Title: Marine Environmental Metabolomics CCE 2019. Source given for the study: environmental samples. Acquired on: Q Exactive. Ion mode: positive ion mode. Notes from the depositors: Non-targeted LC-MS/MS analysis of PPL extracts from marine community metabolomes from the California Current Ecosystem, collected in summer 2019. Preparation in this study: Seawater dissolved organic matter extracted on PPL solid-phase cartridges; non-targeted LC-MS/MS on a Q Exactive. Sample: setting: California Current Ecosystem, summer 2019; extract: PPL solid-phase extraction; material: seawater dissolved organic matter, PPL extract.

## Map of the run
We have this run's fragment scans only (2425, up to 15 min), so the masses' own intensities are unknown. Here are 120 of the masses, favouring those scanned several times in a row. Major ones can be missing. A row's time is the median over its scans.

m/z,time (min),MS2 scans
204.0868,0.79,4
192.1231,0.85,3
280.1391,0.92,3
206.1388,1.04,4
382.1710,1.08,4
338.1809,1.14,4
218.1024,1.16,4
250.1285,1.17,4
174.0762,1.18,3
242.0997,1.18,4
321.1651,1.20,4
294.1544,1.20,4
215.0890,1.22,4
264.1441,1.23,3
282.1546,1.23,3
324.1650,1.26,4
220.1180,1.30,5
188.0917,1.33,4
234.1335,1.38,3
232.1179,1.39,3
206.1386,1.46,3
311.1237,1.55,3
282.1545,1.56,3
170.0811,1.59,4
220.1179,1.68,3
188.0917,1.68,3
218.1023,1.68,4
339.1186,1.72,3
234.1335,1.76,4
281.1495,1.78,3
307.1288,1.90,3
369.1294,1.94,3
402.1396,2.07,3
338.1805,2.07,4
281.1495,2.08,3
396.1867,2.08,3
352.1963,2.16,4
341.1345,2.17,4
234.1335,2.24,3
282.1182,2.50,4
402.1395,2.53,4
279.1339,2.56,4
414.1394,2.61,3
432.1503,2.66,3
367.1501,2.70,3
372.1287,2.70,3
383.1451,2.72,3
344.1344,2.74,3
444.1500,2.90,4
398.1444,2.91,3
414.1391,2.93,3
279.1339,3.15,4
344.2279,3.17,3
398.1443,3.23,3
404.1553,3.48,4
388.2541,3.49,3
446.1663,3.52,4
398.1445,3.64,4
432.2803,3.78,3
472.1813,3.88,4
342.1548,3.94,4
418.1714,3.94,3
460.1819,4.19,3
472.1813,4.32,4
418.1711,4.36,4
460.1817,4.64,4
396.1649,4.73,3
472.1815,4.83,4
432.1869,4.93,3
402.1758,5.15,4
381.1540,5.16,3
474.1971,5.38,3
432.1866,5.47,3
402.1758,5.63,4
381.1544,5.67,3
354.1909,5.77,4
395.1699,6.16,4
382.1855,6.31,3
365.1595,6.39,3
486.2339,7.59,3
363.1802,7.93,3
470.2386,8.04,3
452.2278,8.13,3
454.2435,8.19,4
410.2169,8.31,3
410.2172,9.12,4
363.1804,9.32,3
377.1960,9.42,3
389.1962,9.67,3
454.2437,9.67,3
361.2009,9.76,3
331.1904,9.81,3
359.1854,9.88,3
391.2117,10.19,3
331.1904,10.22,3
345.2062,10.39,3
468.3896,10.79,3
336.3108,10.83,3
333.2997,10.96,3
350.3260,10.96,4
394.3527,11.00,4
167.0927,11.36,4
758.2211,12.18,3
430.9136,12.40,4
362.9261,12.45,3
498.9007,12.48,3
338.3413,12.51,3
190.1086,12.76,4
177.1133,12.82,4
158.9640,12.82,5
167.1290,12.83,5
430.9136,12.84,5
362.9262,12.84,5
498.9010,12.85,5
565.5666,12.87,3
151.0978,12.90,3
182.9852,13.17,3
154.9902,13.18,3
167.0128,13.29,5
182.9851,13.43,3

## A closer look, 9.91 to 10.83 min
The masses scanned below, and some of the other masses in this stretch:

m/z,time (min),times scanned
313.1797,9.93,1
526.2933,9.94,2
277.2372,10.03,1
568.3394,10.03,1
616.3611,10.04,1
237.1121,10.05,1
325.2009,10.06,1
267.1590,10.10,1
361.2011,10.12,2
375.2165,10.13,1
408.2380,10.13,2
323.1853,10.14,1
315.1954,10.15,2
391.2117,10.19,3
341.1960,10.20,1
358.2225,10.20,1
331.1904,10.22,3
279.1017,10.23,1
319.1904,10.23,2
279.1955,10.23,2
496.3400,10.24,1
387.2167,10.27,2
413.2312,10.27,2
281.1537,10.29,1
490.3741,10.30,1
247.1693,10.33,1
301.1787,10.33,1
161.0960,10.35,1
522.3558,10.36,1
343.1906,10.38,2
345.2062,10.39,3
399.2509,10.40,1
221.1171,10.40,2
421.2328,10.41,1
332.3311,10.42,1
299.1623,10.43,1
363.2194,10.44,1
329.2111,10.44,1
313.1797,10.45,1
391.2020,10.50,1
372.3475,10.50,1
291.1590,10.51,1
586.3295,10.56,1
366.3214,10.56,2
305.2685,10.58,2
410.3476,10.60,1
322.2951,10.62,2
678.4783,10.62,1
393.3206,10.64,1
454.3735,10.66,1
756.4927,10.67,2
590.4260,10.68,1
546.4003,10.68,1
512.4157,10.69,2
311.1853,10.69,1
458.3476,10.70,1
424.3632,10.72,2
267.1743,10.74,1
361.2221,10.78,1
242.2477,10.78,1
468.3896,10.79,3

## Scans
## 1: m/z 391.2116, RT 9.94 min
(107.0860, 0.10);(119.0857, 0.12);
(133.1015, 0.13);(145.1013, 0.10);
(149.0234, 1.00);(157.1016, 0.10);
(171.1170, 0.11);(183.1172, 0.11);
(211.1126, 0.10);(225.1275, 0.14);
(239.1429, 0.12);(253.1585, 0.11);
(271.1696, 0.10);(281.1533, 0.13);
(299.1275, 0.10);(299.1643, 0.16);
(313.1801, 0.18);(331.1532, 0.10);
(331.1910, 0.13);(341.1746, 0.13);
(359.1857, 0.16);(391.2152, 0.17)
The ion is C22H31O6+.
Assigned peaks:
107.0860 = C8H11+
119.0857 = C9H11+
133.1015 = C10H13+
145.1013 = C11H13+
149.0234 = C8H5O3+
157.1016 = C12H13+
171.1170 = C13H15+
183.1172 = C14H15+
211.1126 = C15H15O+
225.1275 = C16H17O+
271.1696 = C18H23O2+
299.1643 = C19H23O3+ (loss of C3H8O3)
313.1801 = C20H25O3+ (loss of C2H6O3)
331.1910 = C20H27O4+ (loss of C2H4O2)
341.1746 = C21H25O4+
359.1857 = C21H27O5+ (loss of CH4O)
391.2152 = C22H31O6+ (precursor)

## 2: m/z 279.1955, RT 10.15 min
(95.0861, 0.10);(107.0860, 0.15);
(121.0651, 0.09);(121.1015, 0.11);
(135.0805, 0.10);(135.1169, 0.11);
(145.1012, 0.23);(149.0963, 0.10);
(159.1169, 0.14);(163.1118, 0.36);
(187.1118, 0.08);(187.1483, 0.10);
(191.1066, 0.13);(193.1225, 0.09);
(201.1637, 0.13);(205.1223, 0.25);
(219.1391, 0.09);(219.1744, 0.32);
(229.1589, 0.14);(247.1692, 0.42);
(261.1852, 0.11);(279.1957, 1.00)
The ion is C17H27O3+.
Assigned peaks:
95.0861 = C7H11+
107.0860 = C8H11+
121.0651 = C8H9O+
121.1015 = C9H13+
135.0805 = C9H11O+
135.1169 = C10H15+
145.1012 = C11H13+
149.0963 = C10H13O+
159.1169 = C12H15+
163.1118 = C11H15O+
187.1483 = C14H19+ (loss of C3H8O3)
191.1066 = C12H15O2+ (loss of C5H12O)
193.1225 = C12H17O2+ (loss of C5H10O)
201.1637 = C15H21+ (loss of C2H6O3)
205.1223 = C13H17O2+ (loss of C4H10O)
219.1391 = C14H19O2+ (loss of C3H8O)
219.1744 = C15H23O+ (loss of C2H4O2)
229.1589 = C16H21O+
247.1692 = C16H23O2+ (loss of CH4O)
261.1852 = C17H25O2+ (loss of H2O)
279.1957 = C17H27O3+ (precursor)

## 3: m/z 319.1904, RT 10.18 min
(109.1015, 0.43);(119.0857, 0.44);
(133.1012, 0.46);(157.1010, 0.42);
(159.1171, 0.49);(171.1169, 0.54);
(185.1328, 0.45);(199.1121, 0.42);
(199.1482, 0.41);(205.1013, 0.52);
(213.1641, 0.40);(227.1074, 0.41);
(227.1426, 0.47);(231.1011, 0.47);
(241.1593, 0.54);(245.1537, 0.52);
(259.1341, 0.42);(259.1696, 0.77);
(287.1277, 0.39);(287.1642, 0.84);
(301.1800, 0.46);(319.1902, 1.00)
The ion is C19H27O4+.
Assigned peaks:
109.1015 = C8H13+
119.0857 = C9H11+
133.1012 = C10H13+
157.1010 = C12H13+
159.1171 = C12H15+
171.1169 = C13H15+
185.1328 = C14H17+
199.1121 = C14H15O+
199.1482 = C15H19+
205.1013 = C16H13+
213.1641 = C16H21+
241.1593 = C17H21O+ (loss of C2H6O3)
245.1537 = C16H21O2+ (loss of C3H6O2)
259.1341 = C16H19O3+ (loss of C3H8O)
259.1696 = C17H23O2+ (loss of C2H4O2)
287.1642 = C18H23O3+ (loss of CH4O)
301.1800 = C19H25O3+ (loss of H2O)
319.1902 = C19H27O4+ (precursor)

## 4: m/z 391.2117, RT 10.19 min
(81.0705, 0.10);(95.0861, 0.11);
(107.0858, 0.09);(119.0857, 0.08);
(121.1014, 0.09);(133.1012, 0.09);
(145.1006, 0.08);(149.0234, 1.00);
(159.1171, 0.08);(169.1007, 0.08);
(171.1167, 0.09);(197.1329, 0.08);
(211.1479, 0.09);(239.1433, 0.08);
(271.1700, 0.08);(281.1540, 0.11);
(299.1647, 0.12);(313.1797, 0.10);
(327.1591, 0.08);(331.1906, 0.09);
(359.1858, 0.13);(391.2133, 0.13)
Likely formula C22H30O6 ([M+H]+, ion C22H31O6+).
Assigned peaks:
81.0705 = C6H9+
95.0861 = C7H11+
107.0858 = C8H11+
119.0857 = C9H11+
121.1014 = C9H13+
133.1012 = C10H13+
149.0234 = C8H5O3+
159.1171 = C12H15+
171.1167 = C13H15+
197.1329 = C15H17+
239.1433 = C17H19O+
271.1700 = C18H23O2+
281.1540 = C19H21O2+
299.1647 = C19H23O3+ (loss of C3H8O3)
313.1797 = C20H25O3+ (loss of C2H6O3)
327.1591 = C20H23O4+
331.1906 = C20H27O4+ (loss of C2H4O2)
359.1858 = C21H27O5+ (loss of CH4O)
391.2133 = C22H31O6+ (precursor)

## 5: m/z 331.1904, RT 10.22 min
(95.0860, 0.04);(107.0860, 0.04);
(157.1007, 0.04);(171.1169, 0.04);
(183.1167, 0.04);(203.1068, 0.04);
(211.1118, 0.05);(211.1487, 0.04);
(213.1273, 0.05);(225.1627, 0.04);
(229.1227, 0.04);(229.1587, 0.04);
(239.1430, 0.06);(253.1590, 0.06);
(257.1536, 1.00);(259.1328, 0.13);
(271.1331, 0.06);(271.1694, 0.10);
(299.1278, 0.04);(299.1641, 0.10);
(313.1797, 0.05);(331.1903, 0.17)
The ion is C20H27O4+.
Assigned peaks:
95.0860 = C7H11+
171.1169 = C13H15+
211.1118 = C15H15O+
211.1487 = C16H19+
213.1273 = C15H17O+
239.1430 = C17H19O+ (loss of C3H8O3)
253.1590 = C18H21O+ (loss of C2H6O3)
257.1536 = C17H21O2+ (loss of C3H6O2)
259.1328 = C16H19O3+ (loss of C4H8O)
271.1331 = C17H19O3+ (loss of C3H8O)
271.1694 = C18H23O2+ (loss of C2H4O2)
299.1641 = C19H23O3+ (loss of CH4O)
313.1797 = C20H25O3+ (loss of H2O)
331.1903 = C20H27O4+ (precursor)

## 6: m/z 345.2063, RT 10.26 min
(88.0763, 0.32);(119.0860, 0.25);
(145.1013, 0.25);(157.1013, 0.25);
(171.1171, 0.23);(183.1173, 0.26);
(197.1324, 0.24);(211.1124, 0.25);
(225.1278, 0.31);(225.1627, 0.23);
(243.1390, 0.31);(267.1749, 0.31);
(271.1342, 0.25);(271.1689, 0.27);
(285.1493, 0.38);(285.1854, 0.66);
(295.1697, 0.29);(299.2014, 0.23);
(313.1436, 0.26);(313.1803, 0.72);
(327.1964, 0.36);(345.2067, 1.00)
The ion is C21H29O4+.
Assigned peaks:
119.0860 = C9H11+
145.1013 = C11H13+
157.1013 = C12H13+
171.1171 = C13H15+
183.1173 = C14H15+
197.1324 = C15H17+
211.1124 = C15H15O+
225.1278 = C16H17O+
243.1390 = C16H19O2+
267.1749 = C19H23O+ (loss of C2H6O3)
271.1342 = C17H19O3+ (loss of C4H10O)
285.1493 = C18H21O3+ (loss of C3H8O)
285.1854 = C19H25O2+ (loss of C2H4O2)
295.1697 = C20H23O2+
299.2014 = C20H27O2+ (loss of CH2O2)
313.1803 = C20H25O3+ (loss of CH4O)
327.1964 = C21H27O3+ (loss of H2O)
345.2067 = C21H29O4+ (precursor)

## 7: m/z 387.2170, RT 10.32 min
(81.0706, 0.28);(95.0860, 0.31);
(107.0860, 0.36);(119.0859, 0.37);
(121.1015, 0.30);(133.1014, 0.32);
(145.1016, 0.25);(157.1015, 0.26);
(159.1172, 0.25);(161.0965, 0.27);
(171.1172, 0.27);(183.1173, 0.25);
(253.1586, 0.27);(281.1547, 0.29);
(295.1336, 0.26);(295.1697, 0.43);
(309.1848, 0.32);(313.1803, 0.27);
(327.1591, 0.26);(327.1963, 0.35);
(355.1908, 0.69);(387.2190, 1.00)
The ion is C23H31O5+.
Assigned peaks:
81.0706 = C6H9+
95.0860 = C7H11+
107.0860 = C8H11+
119.0859 = C9H11+
121.1015 = C9H13+
133.1014 = C10H13+
145.1016 = C11H13+
157.1015 = C12H13+
159.1172 = C12H15+
161.0965 = C11H13O+
171.1172 = C13H15+
183.1173 = C14H15+
253.1586 = C18H21O+
281.1547 = C19H21O2+
295.1697 = C20H23O2+ (loss of C3H8O3)
309.1848 = C21H25O2+ (loss of C2H6O3)
313.1803 = C20H25O3+ (loss of C3H6O2)
327.1591 = C20H23O4+ (loss of C3H8O)
327.1963 = C21H27O3+ (loss of C2H4O2)
355.1908 = C22H27O4+ (loss of CH4O)
387.2190 = C23H31O5+ (precursor)

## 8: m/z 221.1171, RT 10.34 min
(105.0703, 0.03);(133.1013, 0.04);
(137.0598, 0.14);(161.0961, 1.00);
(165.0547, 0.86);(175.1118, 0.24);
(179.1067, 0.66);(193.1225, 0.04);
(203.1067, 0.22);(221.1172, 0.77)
The ion is C13H17O3+.
Assigned peaks:
137.0598 = C8H9O2+ (loss of C5H8O)
161.0961 = C11H13O+ (loss of C2H4O2)
165.0547 = C9H9O3+ (loss of C4H8)
175.1118 = C12H15O+ (loss of CH2O2)
179.1067 = C11H15O2+ (loss of C2H2O)
203.1067 = C13H15O2+ (loss of H2O)
221.1172 = C13H17O3+ (precursor)

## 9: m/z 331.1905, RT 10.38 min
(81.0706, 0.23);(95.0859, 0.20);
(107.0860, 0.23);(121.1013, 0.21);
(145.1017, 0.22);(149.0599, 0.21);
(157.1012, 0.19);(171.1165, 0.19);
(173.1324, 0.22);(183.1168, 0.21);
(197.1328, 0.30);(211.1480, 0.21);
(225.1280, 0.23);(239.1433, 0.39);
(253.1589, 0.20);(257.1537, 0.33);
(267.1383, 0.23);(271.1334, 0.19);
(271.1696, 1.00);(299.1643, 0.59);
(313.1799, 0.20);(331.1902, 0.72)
The ion is C20H27O4+.
Assigned peaks:
81.0706 = C6H9+
95.0859 = C7H11+
107.0860 = C8H11+
121.1013 = C9H13+
145.1017 = C11H13+
149.0599 = C9H9O2+
157.1012 = C12H13+
171.1165 = C13H15+
173.1324 = C13H17+
183.1168 = C14H15+
197.1328 = C15H17+
211.1480 = C16H19+
225.1280 = C16H17O+
239.1433 = C17H19O+ (loss of C3H8O3)
253.1589 = C18H21O+ (loss of C2H6O3)
257.1537 = C17H21O2+ (loss of C3H6O2)
267.1383 = C18H19O2+
271.1334 = C17H19O3+ (loss of C3H8O)
271.1696 = C18H23O2+ (loss of C2H4O2)
299.1643 = C19H23O3+ (loss of CH4O)
313.1799 = C20H25O3+ (loss of H2O)
331.1902 = C20H27O4+ (precursor)

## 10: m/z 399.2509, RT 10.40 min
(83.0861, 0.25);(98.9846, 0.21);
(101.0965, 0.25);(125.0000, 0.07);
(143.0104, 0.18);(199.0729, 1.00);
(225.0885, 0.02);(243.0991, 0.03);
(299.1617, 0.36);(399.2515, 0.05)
Tri(butoxyethyl)phosphate, C18H39O7P, [M+H]+, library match (level 2). SMILES CCCCOCCOP(=O)(OCCOCCCC)OCCOCCCC. Class: Organic acids and derivatives / Organic phosphoric acids and derivatives.
Assigned peaks:
83.0861 = C6H11+
98.9846 = H4O4P+
101.0965 = C6H13O+ (*CCOCCCC)
125.0000 = C2H6O4P+
143.0104 = C2H8O5P+
199.0729 = C6H16O5P+
225.0885 = C8H18O5P+
243.0991 = C8H20O6P+
299.1617 = C12H28O6P+ (*OP(=O)(OCCOCCCC)OCCOCCCC)
399.2515 = C18H40O7P+ (precursor)

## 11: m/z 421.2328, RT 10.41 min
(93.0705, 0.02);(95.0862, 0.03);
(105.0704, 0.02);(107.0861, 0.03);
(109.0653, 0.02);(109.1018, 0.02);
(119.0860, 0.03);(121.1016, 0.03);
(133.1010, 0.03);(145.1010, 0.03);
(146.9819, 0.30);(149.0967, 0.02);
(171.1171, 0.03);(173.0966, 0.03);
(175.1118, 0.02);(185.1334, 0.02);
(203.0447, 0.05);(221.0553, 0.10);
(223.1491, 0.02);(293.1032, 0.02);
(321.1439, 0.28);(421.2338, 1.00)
Comes out with scan 10, and the two masses fit one molecule, C18H39O7P, as [M+H]+ there and [M+Na]+ here. [M+Na]+ of C18H39O7P, probably Tri(butoxyethyl)phosphate, CCCCOCCOP(=O)(OCCOCCCC)OCCOCCCC. Likely class: Organic phosphoric acids and derivatives.
Assigned peaks:
93.0705 = C7H9+
95.0862 = C7H11+
105.0704 = C8H9+
107.0861 = C8H11+
109.0653 = C7H9O+
109.1018 = C8H13+
119.0860 = C9H11+
121.1016 = C9H13+
133.1010 = C10H13+
145.1010 = C11H13+
146.9819 = C2H5NaO4P+
149.0967 = C10H13O+
171.1171 = C13H15+
173.0966 = C12H13O+
175.1118 = C12H15O+
185.1334 = C14H17+
203.0447 = C6H13NaO4P+
221.0553 = C6H15NaO5P+
223.1491 = C17H19+
321.1439 = C12H27NaO6P+
421.2338 = C18H39NaO7P+ (precursor)
Structure candidates for C18H39O7P [M+Na]+, most likely first:
Tri(butoxyethyl)phosphate, CCCCOCCOP(=O)(OCCOCCCC)OCCOCCCC: 78%
tris[2-(2-methylpropoxy)ethyl] phosphate, CC(C)COCCOP(=O)(OCCOCC(C)C)OCCOCC(C)C: 6%
none of these: 16%

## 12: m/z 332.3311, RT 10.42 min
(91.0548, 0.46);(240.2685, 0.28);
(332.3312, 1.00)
Tentatively Benzyl-dimethyl-tetradecylammonium, CCCCCCCCCCCCCC[N+](C)(C)Cc1ccccc1 or a related isomer (C23H42N, [M]+). Likely class: Benzene and substituted derivatives.
Assigned peaks:
91.0548 = C7H7+
240.2685 = C16H34N+ (loss of C7H8)
332.3312 = C23H42N+ (precursor)
Structure candidates for C23H42N [M]+, most likely first:
Benzyl-dimethyl-tetradecylammonium, CCCCCCCCCCCCCC[N+](C)(C)Cc1ccccc1: 32%
none of these: 68%

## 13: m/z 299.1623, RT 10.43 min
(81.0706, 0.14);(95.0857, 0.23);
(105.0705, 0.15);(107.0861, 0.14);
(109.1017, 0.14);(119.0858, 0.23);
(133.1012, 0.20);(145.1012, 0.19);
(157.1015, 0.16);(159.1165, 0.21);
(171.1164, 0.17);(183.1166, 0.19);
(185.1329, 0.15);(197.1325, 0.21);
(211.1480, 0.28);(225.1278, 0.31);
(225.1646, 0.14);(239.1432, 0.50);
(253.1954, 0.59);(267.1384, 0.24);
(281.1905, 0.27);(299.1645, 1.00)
The ion is C19H23O3+.
Assigned peaks:
81.0706 = C6H9+
95.0857 = C7H11+
105.0705 = C8H9+
107.0861 = C8H11+
109.1017 = C8H13+
119.0858 = C9H11+
133.1012 = C10H13+
145.1012 = C11H13+
157.1015 = C12H13+
159.1165 = C12H15+
183.1166 = C14H15+
185.1329 = C14H17+
197.1325 = C15H17+
211.1480 = C16H19+ (loss of C3H4O3)
225.1278 = C16H17O+ (loss of C3H6O2)
225.1646 = C17H21+ (loss of C2H2O3)
239.1432 = C17H19O+ (loss of C2H4O2)
267.1384 = C18H19O2+ (loss of CH4O)
299.1645 = C19H23O3+ (precursor)

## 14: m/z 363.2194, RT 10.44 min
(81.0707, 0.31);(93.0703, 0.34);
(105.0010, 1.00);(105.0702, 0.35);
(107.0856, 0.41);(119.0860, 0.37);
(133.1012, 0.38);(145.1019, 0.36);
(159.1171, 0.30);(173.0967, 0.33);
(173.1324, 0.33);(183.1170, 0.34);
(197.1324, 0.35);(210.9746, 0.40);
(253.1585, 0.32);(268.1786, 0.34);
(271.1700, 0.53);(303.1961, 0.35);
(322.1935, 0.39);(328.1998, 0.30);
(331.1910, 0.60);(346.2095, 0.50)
The ion is C18H35O5S+. Likely class: Carboxylic acids and derivatives. A better scan would help confirm this.
Assigned peaks:
81.0707 = C6H9+
93.0703 = C7H9+
105.0010 = C3H5O2S+
105.0702 = C8H9+
107.0856 = C8H11+
119.0860 = C9H11+
133.1012 = C10H13+
145.1019 = C11H13+
159.1171 = C12H15+
173.0967 = C12H13O+
173.1324 = C13H17+
183.1170 = C14H15+
197.1324 = C15H17+

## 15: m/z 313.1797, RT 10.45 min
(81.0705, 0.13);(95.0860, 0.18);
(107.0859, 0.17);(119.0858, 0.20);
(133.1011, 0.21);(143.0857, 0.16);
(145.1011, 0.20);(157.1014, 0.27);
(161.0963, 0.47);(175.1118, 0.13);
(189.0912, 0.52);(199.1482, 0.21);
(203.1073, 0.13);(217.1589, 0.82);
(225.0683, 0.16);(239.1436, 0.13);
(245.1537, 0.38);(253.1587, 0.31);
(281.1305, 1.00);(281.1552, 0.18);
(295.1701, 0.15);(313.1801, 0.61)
The ion is C20H25O3+.
Assigned peaks:
81.0705 = C6H9+
95.0860 = C7H11+
107.0859 = C8H11+
119.0858 = C9H11+
133.1011 = C10H13+
143.0857 = C11H11+
145.1011 = C11H13+
157.1014 = C12H13+
161.0963 = C11H13O+
175.1118 = C12H15O+
189.0912 = C12H13O2+
199.1482 = C15H19+
203.1073 = C13H15O2+
217.1589 = C15H21O+ (loss of C5H4O2)
239.1436 = C17H19O+ (loss of C3H6O2)
245.1537 = C16H21O2+ (loss of C4H4O)
253.1587 = C18H21O+ (loss of C2H4O2)
281.1552 = C19H21O2+ (loss of CH4O)
295.1701 = C20H23O2+ (loss of H2O)
313.1801 = C20H25O3+ (precursor)

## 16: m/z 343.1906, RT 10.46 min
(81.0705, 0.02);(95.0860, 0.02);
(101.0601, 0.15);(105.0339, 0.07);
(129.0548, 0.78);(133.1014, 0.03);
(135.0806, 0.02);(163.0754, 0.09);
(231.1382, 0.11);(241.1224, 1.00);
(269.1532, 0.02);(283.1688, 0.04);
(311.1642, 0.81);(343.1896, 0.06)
The ion is C21H27O4+.
Assigned peaks:
101.0601 = C5H9O2+
105.0339 = C7H5O+
129.0548 = C6H9O3+
163.0754 = C10H11O2+
231.1382 = C15H19O2+
241.1224 = C16H17O2+
311.1642 = C20H23O3+ (loss of CH4O)
343.1896 = C21H27O4+ (precursor)

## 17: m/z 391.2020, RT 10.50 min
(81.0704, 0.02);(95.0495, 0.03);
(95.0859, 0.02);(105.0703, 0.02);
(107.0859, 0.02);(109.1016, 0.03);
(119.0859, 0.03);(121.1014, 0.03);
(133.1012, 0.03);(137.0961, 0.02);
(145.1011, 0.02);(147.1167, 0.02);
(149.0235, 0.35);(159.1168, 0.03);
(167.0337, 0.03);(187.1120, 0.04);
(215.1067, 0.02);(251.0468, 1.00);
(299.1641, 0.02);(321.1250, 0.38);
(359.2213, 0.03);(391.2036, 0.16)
Likely formula C22H31O4P ([M+H]+, ion C22H32O4P+). Likely class: Organic phosphoric acids and derivatives.
Assigned peaks:
251.0468 = C12H12O4P+
321.1250 = C17H22O4P+ (loss of C5H10)
391.2036 = C22H32O4P+ (precursor)
Structure candidates for C22H31O4P [M+H]+, most likely first:
bis[4-(2-methylbutan-2-yl)phenyl] hydrogen phosphate, CCC(C)(C)c1ccc(OP(=O)(O)Oc2ccc(C(C)(C)CC)cc2)cc1: 11%
none of these: 89%

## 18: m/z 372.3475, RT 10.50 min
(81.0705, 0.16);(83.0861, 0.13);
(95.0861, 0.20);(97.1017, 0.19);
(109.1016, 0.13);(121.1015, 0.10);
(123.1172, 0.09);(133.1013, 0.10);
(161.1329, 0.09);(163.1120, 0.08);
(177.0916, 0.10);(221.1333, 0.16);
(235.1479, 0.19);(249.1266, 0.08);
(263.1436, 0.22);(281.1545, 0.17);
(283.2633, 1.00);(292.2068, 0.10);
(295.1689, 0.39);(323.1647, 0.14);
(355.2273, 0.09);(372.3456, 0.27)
Best ion formula, uncertain: C22H46NO3+.
Assigned peaks:
81.0705 = C6H9+
83.0861 = C6H11+
95.0861 = C7H11+
97.1017 = C7H13+
109.1016 = C8H13+
121.1015 = C9H13+
123.1172 = C9H15+
133.1013 = C10H13+
161.1329 = C12H17+
163.1120 = C11H15O+
283.2633 = C18H35O2+ (loss of C4H11NO)
372.3456 = C22H46NO3+ (precursor)

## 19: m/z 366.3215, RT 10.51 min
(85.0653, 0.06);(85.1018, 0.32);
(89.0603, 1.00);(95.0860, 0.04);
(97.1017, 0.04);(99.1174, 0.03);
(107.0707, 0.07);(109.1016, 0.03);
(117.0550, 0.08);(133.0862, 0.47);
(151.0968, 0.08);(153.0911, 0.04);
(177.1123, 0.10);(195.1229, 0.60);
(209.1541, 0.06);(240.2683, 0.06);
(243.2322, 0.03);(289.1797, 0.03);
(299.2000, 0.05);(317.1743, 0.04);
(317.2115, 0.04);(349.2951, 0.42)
Tentatively 2-[2-[2-(2-undecoxyethoxy)ethoxy]ethoxy]ethanol, CCCCCCCCCCCOCCOCCOCCOCCO or a related isomer (C19H40O5, [M+NH4]+). Likely class: Organooxygen compounds.
Assigned peaks:
85.0653 = C5H9O+
85.1018 = C6H13+
107.0707 = C4H11O3+
117.0550 = C5H9O3+
151.0968 = C6H15O4+
195.1229 = C8H19O5+
349.2951 = C19H41O5+ (loss of NH3)
Structure candidates for C19H40O5 [M+NH4]+, most likely first:
2-[2-[2-(2-undecoxyethoxy)ethoxy]ethoxy]ethanol, CCCCCCCCCCCOCCOCCOCCOCCO: 27%
none of these: 73%

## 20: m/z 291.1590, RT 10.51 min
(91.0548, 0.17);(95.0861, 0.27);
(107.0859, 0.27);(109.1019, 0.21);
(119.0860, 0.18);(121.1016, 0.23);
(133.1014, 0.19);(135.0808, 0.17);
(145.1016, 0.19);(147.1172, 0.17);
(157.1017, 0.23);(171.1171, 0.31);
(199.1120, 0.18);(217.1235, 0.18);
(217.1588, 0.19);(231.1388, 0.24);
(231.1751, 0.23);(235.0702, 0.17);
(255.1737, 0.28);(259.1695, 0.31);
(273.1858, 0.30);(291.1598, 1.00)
Best ion formula, uncertain: C17H23O4+.
Assigned peaks:
91.0548 = C7H7+
95.0861 = C7H11+
107.0859 = C8H11+
109.1019 = C8H13+
119.0860 = C9H11+
121.1016 = C9H13+
133.1014 = C10H13+
135.0808 = C9H11O+
145.1016 = C11H13+
147.1172 = C11H15+
157.1017 = C12H13+
171.1171 = C13H15+
199.1120 = C14H15O+ (loss of C3H8O3)
217.1235 = C14H17O2+ (loss of C3H6O2)
217.1588 = C15H21O+ (loss of C2H2O3)
231.1388 = C15H19O2+ (loss of C2H4O2)
291.1598 = C17H23O4+ (precursor)

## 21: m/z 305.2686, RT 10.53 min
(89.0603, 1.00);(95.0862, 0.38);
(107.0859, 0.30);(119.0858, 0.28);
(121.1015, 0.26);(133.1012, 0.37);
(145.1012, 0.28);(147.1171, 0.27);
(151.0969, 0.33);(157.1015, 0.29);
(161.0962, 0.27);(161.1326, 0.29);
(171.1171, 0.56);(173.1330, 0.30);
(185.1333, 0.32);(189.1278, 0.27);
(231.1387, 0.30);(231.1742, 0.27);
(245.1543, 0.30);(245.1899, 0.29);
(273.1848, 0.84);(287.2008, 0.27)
The ion is C17H37O4+. A better scan would help confirm this.

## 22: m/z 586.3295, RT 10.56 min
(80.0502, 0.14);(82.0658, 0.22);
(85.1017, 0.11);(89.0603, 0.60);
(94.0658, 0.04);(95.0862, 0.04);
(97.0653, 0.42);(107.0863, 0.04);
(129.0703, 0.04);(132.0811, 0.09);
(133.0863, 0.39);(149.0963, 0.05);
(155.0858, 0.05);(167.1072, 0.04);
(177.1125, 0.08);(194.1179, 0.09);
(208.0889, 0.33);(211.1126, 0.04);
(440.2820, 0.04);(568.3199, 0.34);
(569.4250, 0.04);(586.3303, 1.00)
Losses from the precursor: H2O to 568.3199. By mass alone: 155.0858 C12H11+, 133.0863 C6H13O3+, 132.0811 C9H10N+, 129.0703 C10H9+, 107.0863 C8H11+, 97.0653 C6H9O+, 95.0862 C7H11+, 94.0658 C6H8N+, 89.0603 C4H9O2+, 85.1017 C6H13+, 82.0658 C5H8N+, 80.0502 C5H6N+. Commonly read as 133.0863 (polyethylene glycol unit), 89.0603 (polyethylene glycol unit), though other structures fit.

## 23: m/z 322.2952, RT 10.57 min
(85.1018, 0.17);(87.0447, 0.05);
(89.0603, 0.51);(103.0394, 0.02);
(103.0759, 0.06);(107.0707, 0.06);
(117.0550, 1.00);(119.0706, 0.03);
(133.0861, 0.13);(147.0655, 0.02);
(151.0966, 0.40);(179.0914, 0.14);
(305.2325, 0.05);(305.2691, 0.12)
Tentatively 2-[2-(2-undecoxyethoxy)ethoxy]ethanol, CCCCCCCCCCCOCCOCCOCCO or a related isomer (C17H36O4, [M+NH4]+). Likely class: Organooxygen compounds.
Assigned peaks:
85.1018 = C6H13+
87.0447 = C4H7O2+
103.0759 = C5H11O2+
107.0707 = C4H11O3+
117.0550 = C5H9O3+
151.0966 = C6H15O4+
305.2691 = C17H37O4+ (loss of NH3)
Structure candidates for C17H36O4 [M+NH4]+, most likely first:
2-[2-(2-undecoxyethoxy)ethoxy]ethanol, CCCCCCCCCCCOCCOCCOCCO: 35%
none of these: 65%

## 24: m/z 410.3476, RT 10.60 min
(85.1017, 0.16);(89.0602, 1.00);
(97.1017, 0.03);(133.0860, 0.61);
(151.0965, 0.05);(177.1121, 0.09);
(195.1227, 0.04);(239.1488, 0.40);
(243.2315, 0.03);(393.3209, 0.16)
Tentatively 2-[2-[2-[2-(2-undecoxyethoxy)ethoxy]ethoxy]ethoxy]ethanol, CCCCCCCCCCCOCCOCCOCCOCCOCCO or a related isomer (C21H44O6, [M+NH4]+). Likely class: Organooxygen compounds.
Assigned peaks:
85.1017 = C6H13+
151.0965 = C6H15O4+
195.1227 = C8H19O5+
239.1488 = C10H23O6+
393.3209 = C21H45O6+ (loss of NH3)

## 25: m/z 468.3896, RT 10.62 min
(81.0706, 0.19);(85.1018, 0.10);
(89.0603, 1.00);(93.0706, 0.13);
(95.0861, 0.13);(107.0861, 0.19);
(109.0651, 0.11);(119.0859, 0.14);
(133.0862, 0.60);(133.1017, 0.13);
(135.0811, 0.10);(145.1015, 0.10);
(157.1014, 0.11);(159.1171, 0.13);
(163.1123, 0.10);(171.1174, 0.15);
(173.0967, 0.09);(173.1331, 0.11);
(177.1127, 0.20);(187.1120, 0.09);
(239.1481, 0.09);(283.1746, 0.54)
Best ion formula, uncertain: C24H54NO7+.
Assigned peaks:
81.0706 = C6H9+
85.1018 = C6H13+
93.0706 = C7H9+
95.0861 = C7H11+
107.0861 = C8H11+
109.0651 = C7H9O+
119.0859 = C9H11+
133.1017 = C10H13+
135.0811 = C9H11O+
145.1015 = C11H13+
157.1014 = C12H13+
159.1171 = C12H15+
163.1123 = C11H15O+
171.1174 = C13H15+
173.0967 = C12H13O+
173.1331 = C13H17+
187.1120 = C13H15O+
Structure candidates for C24H50O7 [M+NH4]+, most likely first:
Hexaethylene glycol monododecyl ether, CCCCCCCCCCCCOCCOCCOCCOCCOCCOCCO: 18%
none of these: 82%

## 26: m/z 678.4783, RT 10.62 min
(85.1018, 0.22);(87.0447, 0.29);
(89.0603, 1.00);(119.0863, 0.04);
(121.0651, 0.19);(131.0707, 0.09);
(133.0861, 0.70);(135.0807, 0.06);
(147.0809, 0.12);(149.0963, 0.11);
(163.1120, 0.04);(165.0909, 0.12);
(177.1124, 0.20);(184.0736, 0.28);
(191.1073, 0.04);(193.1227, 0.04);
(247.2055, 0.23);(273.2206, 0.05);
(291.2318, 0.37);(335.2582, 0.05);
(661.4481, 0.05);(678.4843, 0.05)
Tentatively CCCCCCCCCc1ccc(OCCOCCOCCOCCOCCOCCOCCOCCOCCOCCO)cc1 or a related isomer (C35H64O11, [M+NH4]+).
Assigned peaks:
85.1018 = C6H13+
87.0447 = C4H7O2+
89.0603 = C4H9O2+
119.0863 = C9H11+
121.0651 = C8H9O+
131.0707 = C6H11O3+
133.0861 = C6H13O3+
135.0807 = C9H11O+
147.0809 = C10H11O+
149.0963 = C10H13O+
163.1120 = C11H15O+
165.0909 = C10H13O2+
177.1124 = C8H17O4+
191.1073 = C12H15O2+
247.2055 = C17H27O+
291.2318 = C19H31O2+
335.2582 = C21H35O3+
678.4843 = C35H68NO11+ (precursor)
Structure candidates for C35H64O11 [M+NH4]+, most likely first:
CCCCCCCCCc1ccc(OCCOCCOCCOCCOCCOCCOCCOCCOCCOCCO)cc1: 18%
CCCCCCC(C)(C)c1ccc(OCCOCCOCCOCCOCCOCCOCCOCCOCCOCCO)cc1: 14%
CC(C)CC(C)CC(C)c1ccc(OCCOCCOCCOCCOCCOCCOCCOCCOCCOCCO)cc1: 6%
none of these: 62%

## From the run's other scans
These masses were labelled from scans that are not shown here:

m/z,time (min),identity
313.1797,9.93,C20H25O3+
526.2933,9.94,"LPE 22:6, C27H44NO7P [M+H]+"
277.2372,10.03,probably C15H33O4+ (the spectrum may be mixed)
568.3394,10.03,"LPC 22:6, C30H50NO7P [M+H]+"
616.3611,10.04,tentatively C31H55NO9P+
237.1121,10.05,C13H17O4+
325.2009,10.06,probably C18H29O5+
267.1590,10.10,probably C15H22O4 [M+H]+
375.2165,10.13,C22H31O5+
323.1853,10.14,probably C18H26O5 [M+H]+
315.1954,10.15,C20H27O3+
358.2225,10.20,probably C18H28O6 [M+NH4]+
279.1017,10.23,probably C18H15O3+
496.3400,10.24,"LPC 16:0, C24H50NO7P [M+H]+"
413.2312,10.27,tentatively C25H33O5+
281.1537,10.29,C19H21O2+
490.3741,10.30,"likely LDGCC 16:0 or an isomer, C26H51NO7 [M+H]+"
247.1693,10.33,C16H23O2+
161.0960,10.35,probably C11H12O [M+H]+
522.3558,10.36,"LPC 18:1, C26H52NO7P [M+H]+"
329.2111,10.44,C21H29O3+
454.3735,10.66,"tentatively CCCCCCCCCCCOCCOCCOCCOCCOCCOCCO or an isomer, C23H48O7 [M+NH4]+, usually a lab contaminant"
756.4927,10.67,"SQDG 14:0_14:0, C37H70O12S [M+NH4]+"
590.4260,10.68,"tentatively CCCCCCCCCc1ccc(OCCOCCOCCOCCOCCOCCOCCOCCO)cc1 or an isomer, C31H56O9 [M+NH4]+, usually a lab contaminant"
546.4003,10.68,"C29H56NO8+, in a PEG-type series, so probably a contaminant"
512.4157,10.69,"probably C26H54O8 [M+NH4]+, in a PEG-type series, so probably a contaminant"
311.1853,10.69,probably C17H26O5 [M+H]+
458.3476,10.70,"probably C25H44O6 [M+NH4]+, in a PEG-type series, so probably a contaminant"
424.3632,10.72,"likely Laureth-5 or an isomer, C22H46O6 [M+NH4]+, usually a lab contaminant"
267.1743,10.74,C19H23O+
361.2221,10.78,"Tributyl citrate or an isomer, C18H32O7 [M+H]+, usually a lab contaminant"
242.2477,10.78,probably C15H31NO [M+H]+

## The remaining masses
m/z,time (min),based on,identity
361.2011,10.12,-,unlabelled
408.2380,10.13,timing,probably [M+NH4]+ of the molecule that gives 391.2117 (C22H30O6)
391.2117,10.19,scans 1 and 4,probably C22H30O6 [M+H]+
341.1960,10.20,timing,probably [M+H]+ of the molecule that gives 358.2225 (C18H28O6)
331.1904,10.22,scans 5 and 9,C20H27O4+
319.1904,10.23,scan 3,C19H27O4+
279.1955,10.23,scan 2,C17H27O3+
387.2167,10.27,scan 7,C23H31O5+
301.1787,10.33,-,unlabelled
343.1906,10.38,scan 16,C21H27O4+
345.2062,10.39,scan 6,C21H29O4+
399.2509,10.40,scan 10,"putatively Tri(butoxyethyl)phosphate, C18H39O7P [M+H]+, usually a lab contaminant"
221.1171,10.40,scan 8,C13H17O3+
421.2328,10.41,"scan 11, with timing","probably [M+Na]+ of the molecule that gives 399.2509 (putatively Tri(butoxyethyl)phosphate), usually a lab contaminant"
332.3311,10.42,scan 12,"tentatively Benzyl-dimethyl-tetradecylammonium or an isomer, C23H42N [M]+, usually a lab contaminant"
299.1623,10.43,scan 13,C19H23O3+
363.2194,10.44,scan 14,probably C18H35O5S+
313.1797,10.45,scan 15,C20H25O3+
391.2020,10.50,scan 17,probably C22H31O4P [M+H]+
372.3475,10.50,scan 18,tentatively C22H46NO3+
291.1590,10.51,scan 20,tentatively C17H23O4+
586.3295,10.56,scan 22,unlabelled
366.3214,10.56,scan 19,"tentatively 2-[2-[2-(2-undecoxyethoxy)ethoxy]ethoxy]ethanol or an isomer, C19H40O5 [M+NH4]+, usually a lab contaminant"
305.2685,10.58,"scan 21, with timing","probably [M+H]+ of the molecule that gives 322.2951 (tentatively 2-[2-(2-undecoxyethoxy)ethoxy]ethanol or an isomer), usually a lab contaminant"
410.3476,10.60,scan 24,"tentatively 2-[2-[2-[2-(2-undecoxyethoxy)ethoxy]ethoxy]ethoxy]ethanol or an isomer, C21H44O6 [M+NH4]+, usually a lab contaminant"
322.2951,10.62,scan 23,"tentatively 2-[2-(2-undecoxyethoxy)ethoxy]ethanol or an isomer, C17H36O4 [M+NH4]+, usually a lab contaminant"
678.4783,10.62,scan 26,"tentatively CCCCCCCCCc1ccc(OCCOCCOCCOCCOCCOCCOCCOCCOCCOCCO)cc1 or an isomer, C35H64O11 [M+NH4]+, usually a lab contaminant"
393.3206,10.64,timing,"probably [M+H]+ of the molecule that gives 410.3476 (C21H44O6), usually a lab contaminant"
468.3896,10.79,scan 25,"tentatively C24H54NO7+, in a PEG-type series, so probably a contaminant"

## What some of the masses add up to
- At 10.19 min, 2 masses probably come from one molecule, C22H30O6: 391.2117 [M+H]+ and 408.2380 [M+NH4]+.
- At 10.20 min, 2 masses probably come from one molecule, C18H28O6: 358.2225 [M+NH4]+ and 341.1960 [M+H]+.
- At 10.40 min, 2 masses probably come from one molecule, putatively Tri(butoxyethyl)phosphate (C18H39O7P), usually a lab contaminant: 399.2509 [M+H]+ and 421.2328 [M+Na]+.
- At 10.60 min, 2 masses probably come from one molecule, tentatively 2-[2-[2-[2-(2-undecoxyethoxy)ethoxy]ethoxy]ethoxy]ethanol or an isomer (C21H44O6), usually a lab contaminant: 410.3476 [M+NH4]+ and 393.3206 [M+H]+.
- At 10.62 min, 2 masses probably come from one molecule, tentatively 2-[2-(2-undecoxyethoxy)ethoxy]ethanol or an isomer (C17H36O4), usually a lab contaminant: 322.2951 [M+NH4]+ and 305.2685 [M+H]+.